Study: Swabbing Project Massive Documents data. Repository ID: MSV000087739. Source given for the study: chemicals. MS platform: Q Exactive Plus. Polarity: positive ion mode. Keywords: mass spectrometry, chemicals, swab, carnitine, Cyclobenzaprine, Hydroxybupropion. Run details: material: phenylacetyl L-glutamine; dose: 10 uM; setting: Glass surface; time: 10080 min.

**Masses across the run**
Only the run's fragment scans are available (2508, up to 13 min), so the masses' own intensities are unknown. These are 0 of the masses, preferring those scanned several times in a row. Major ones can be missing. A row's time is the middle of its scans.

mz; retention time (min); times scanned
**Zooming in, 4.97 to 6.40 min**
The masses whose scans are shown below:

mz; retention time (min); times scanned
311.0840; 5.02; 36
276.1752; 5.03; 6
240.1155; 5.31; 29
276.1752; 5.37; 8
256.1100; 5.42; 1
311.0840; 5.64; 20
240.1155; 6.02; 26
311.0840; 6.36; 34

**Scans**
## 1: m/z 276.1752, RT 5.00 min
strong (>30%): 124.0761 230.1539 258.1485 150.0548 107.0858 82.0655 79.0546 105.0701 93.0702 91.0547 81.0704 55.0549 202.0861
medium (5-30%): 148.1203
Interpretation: Ion formula probably C20H22N+. This scan alone may not settle the call.

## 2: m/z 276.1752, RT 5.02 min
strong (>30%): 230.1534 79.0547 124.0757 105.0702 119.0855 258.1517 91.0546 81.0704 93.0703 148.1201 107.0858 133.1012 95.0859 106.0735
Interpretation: Ion formula probably C20H22N+. This scan alone may not settle the call.

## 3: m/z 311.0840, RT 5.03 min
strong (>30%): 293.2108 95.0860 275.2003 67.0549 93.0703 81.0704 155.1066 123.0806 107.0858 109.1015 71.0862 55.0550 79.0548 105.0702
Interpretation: Ion formula probably C12H15N4O4S+. This scan alone may not settle the call. Confidence 0.65.
Peak formulas, by exact mass: 55.0550 C4H7+; 67.0549 C5H7+; 71.0862 C5H11+; 79.0548 C6H7+; 81.0704 C6H9+; 93.0703 C7H9+; 95.0860 C7H11+; 105.0702 C8H9+; 107.0858 C8H11+; 109.1015 C8H13+; 123.0806 C8H11O+; 155.1066 C9H15O2+

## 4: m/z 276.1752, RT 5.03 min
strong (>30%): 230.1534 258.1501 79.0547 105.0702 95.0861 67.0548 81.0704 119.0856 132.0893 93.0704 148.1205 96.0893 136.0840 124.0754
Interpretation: Ion formula probably C20H22N+. This scan alone may not settle the call.

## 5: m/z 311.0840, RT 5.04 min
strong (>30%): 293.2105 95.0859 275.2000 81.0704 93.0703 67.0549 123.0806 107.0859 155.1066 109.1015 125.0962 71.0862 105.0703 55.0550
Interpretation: Ion formula probably C12H15N4O4S+. This scan alone may not settle the call. Confidence 0.69.
Peak formulas, by exact mass: 55.0550 C4H7+; 67.0549 C5H7+; 71.0862 C5H11+; 81.0704 C6H9+; 93.0703 C7H9+; 95.0859 C7H11+; 105.0703 C8H9+; 107.0859 C8H11+; 109.1015 C8H13+; 123.0806 C8H11O+; 125.0962 C8H13O+; 155.1066 C9H15O2+

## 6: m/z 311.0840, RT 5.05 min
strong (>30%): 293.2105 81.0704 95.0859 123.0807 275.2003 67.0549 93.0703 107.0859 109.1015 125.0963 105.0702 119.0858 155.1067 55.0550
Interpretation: Ion formula probably C12H15N4O4S+. This scan alone may not settle the call. Confidence 0.69.
Peak formulas, by exact mass: 55.0550 C4H7+; 67.0549 C5H7+; 81.0704 C6H9+; 93.0703 C7H9+; 95.0859 C7H11+; 105.0702 C8H9+; 107.0859 C8H11+; 109.1015 C8H13+; 119.0858 C9H11+; 123.0807 C8H11O+; 125.0963 C8H13O+; 155.1067 C9H15O2+

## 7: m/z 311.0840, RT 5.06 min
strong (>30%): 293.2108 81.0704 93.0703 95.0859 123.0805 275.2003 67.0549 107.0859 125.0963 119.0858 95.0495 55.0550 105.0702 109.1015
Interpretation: Ion formula probably C12H15N4O4S+. This scan alone may not settle the call. Confidence 0.69.
Peak formulas, by exact mass: 55.0550 C4H7+; 67.0549 C5H7+; 81.0704 C6H9+; 93.0703 C7H9+; 95.0495 C6H7O+; 95.0859 C7H11+; 105.0702 C8H9+; 107.0859 C8H11+; 109.1015 C8H13+; 119.0858 C9H11+; 123.0805 C8H11O+; 125.0963 C8H13O+

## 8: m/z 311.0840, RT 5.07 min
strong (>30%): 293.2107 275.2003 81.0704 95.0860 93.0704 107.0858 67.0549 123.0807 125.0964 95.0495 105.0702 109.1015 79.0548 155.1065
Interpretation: Ion formula probably C12H15N4O4S+. This scan alone may not settle the call. Confidence 0.68.
Peak formulas, by exact mass: 67.0549 C5H7+; 79.0548 C6H7+; 81.0704 C6H9+; 93.0704 C7H9+; 95.0495 C6H7O+; 95.0860 C7H11+; 105.0702 C8H9+; 107.0858 C8H11+; 109.1015 C8H13+; 123.0807 C8H11O+; 125.0964 C8H13O+; 155.1065 C9H15O2+

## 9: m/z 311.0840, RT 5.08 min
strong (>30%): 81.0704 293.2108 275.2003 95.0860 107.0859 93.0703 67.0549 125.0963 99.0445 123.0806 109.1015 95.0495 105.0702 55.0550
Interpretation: Tentatively Sulfadimethoxine, COc1cc(NS(=O)(=O)c2ccc(N)cc2)nc(OC)n1 or a related isomer (C12H14N4O4S, [M+H]+). This scan alone may not settle the call. Confidence 0.50.
Peak formulas, by exact mass: 55.0550 C4H7+; 67.0549 C5H7+; 81.0704 C6H9+; 93.0703 C7H9+; 95.0495 C6H7O+; 95.0860 C7H11+; 99.0445 C5H7O2+; 105.0702 C8H9+; 107.0859 C8H11+; 109.1015 C8H13+; 123.0806 C8H11O+; 125.0963 C8H13O+
Ranked candidates for C12H14N4O4S [M+H]+: Sulfadimethoxine, COc1cc(NS(=O)(=O)c2ccc(N)cc2)nc(OC)n1 (0.24); Sulfadoxine, COc1ncnc(NS(=O)(=O)c2ccc(N)cc2)c1OC (0.05); something else (0.71)

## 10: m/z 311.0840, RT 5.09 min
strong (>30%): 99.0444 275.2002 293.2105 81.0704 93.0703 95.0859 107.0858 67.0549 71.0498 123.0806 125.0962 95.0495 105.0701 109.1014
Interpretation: Tentatively Sulfadimethoxine, COc1cc(NS(=O)(=O)c2ccc(N)cc2)nc(OC)n1 or a related isomer (C12H14N4O4S, [M+H]+). This scan alone may not settle the call. Confidence 0.51.
Peak formulas, by exact mass: 67.0549 C5H7+; 71.0498 C4H7O+; 81.0704 C6H9+; 93.0703 C7H9+; 95.0495 C6H7O+; 95.0859 C7H11+; 99.0444 C5H7O2+; 105.0701 C8H9+; 107.0858 C8H11+; 109.1014 C8H13+; 123.0806 C8H11O+; 125.0962 C8H13O+
Ranked candidates for C12H14N4O4S [M+H]+: Sulfadimethoxine, COc1cc(NS(=O)(=O)c2ccc(N)cc2)nc(OC)n1 (0.28); Sulfadoxine, COc1ncnc(NS(=O)(=O)c2ccc(N)cc2)c1OC (0.05); something else (0.67)

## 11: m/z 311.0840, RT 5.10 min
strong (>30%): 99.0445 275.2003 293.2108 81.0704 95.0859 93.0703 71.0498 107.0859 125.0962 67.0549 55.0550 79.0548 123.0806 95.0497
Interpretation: Ion formula probably C12H15N4O4S+. This scan alone may not settle the call. Confidence 0.63.
Peak formulas, by exact mass: 55.0550 C4H7+; 67.0549 C5H7+; 71.0498 C4H7O+; 79.0548 C6H7+; 81.0704 C6H9+; 93.0703 C7H9+; 95.0497 C6H7O+; 95.0859 C7H11+; 99.0445 C5H7O2+; 107.0859 C8H11+; 123.0806 C8H11O+; 125.0962 C8H13O+
Ranked candidates for C12H14N4O4S [M+H]+: Sulfadimethoxine, COc1cc(NS(=O)(=O)c2ccc(N)cc2)nc(OC)n1 (0.24); Sulfadoxine, COc1ncnc(NS(=O)(=O)c2ccc(N)cc2)c1OC (0.05); something else (0.71)

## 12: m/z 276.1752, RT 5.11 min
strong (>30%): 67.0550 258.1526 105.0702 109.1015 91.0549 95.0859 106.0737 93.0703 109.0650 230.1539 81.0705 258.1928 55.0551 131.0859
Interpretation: Ion formula probably C20H22N+. This scan alone may not settle the call.

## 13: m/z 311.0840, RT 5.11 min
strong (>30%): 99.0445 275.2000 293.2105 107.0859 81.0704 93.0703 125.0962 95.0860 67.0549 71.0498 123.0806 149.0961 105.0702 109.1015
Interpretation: Ion formula probably C12H15N4O4S+. This scan alone may not settle the call. Confidence 0.52.
Peak formulas, by exact mass: 67.0549 C5H7+; 71.0498 C4H7O+; 81.0704 C6H9+; 93.0703 C7H9+; 95.0860 C7H11+; 99.0445 C5H7O2+; 105.0702 C8H9+; 107.0859 C8H11+; 109.1015 C8H13+; 123.0806 C8H11O+; 125.0962 C8H13O+; 149.0961 C10H13O+
Ranked candidates for C12H14N4O4S [M+H]+: Sulfadimethoxine, COc1cc(NS(=O)(=O)c2ccc(N)cc2)nc(OC)n1 (0.20); Sulfadoxine, COc1ncnc(NS(=O)(=O)c2ccc(N)cc2)c1OC (0.04); something else (0.76)

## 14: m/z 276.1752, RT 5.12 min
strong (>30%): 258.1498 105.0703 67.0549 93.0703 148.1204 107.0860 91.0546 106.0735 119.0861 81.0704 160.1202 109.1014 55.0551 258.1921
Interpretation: Ion formula probably C20H22N+.

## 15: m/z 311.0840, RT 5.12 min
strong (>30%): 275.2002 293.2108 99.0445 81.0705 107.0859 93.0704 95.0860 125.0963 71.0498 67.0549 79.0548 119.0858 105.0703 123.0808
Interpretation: By mass alone: 119.0858 C9H11+, 107.0859 C8H11+, 105.0703 C8H9+, 95.0860 C7H11+, 93.0704 C7H9+, 81.0705 C6H9+, 79.0548 C6H7+, 71.0498 C4H7O+, 67.0549 C5H7+.

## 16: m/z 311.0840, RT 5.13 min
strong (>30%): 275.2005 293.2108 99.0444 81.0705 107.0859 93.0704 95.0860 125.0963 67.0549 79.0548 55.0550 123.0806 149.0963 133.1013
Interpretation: By mass alone: 107.0859 C8H11+, 95.0860 C7H11+, 93.0704 C7H9+, 81.0705 C6H9+, 79.0548 C6H7+, 67.0549 C5H7+, 55.0550 C4H7+.

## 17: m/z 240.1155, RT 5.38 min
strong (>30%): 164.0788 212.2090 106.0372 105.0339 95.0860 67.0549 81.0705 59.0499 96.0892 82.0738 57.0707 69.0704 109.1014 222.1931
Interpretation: Ion formula probably C13H19ClNO+. This scan alone may not settle the call.

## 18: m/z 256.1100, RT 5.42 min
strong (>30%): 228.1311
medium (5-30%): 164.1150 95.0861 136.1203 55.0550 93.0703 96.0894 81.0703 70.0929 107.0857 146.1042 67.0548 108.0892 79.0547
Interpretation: By mass alone: 107.0857 C8H11+, 95.0861 C7H11+, 93.0703 C7H9+, 81.0703 C6H9+, 79.0547 C6H7+, 67.0548 C5H7+, 55.0550 C4H7+.

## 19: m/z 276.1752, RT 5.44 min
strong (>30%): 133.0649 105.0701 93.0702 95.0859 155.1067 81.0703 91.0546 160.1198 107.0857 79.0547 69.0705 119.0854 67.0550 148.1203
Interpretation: Ion formula probably C20H22N+. This scan alone may not settle the call. Confidence 0.85.
Peak formulas, by exact mass: 67.0550 C5H7+; 69.0705 C5H9+; 79.0547 C6H7+; 81.0703 C6H9+; 91.0546 C7H7+; 93.0702 C7H9+; 95.0859 C7H11+; 105.0701 C8H9+; 107.0857 C8H11+; 119.0854 C9H11+

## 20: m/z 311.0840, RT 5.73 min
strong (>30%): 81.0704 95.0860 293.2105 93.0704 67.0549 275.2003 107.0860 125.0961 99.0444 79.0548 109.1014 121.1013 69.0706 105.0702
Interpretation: By mass alone: 109.1014 C8H13+, 107.0860 C8H11+, 105.0702 C8H9+, 95.0860 C7H11+, 93.0704 C7H9+, 81.0704 C6H9+, 79.0548 C6H7+, 69.0706 C5H9+, 67.0549 C5H7+.

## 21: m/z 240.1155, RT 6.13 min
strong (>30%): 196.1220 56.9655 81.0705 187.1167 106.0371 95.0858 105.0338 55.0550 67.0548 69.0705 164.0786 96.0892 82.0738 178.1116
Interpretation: By mass alone: 95.0858 C7H11+, 81.0705 C6H9+, 69.0705 C5H9+, 67.0548 C5H7+, 55.0550 C4H7+.

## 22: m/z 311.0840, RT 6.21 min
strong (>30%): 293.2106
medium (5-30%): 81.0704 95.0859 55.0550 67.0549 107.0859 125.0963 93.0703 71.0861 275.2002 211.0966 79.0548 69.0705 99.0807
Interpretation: By mass alone: 107.0859 C8H11+, 95.0859 C7H11+, 93.0703 C7H9+, 81.0704 C6H9+, 79.0548 C6H7+, 71.0861 C5H11+, 69.0705 C5H9+, 67.0549 C5H7+, 55.0550 C4H7+.

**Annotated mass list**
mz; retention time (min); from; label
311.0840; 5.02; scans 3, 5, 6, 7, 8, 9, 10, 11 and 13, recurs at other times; tentatively Sulfadimethoxine or an isomer, C12H14N4O4S [M+H]+, often an added standard (perhaps background, or a peak's tail)
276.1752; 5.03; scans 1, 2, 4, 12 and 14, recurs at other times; tentatively C20H22N+ (perhaps background, or a peak's tail)
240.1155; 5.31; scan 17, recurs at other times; tentatively C13H19ClNO+ (perhaps background, or a peak's tail)
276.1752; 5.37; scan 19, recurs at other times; tentatively C20H22N+ (perhaps background, or a peak's tail)
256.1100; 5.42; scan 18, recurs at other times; unknown (perhaps background, or a peak's tail)
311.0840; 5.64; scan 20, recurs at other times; unknown (perhaps background, or a peak's tail)
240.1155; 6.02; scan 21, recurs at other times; unknown (perhaps background, or a peak's tail)
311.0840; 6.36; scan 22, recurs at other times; unknown (perhaps background, or a peak's tail)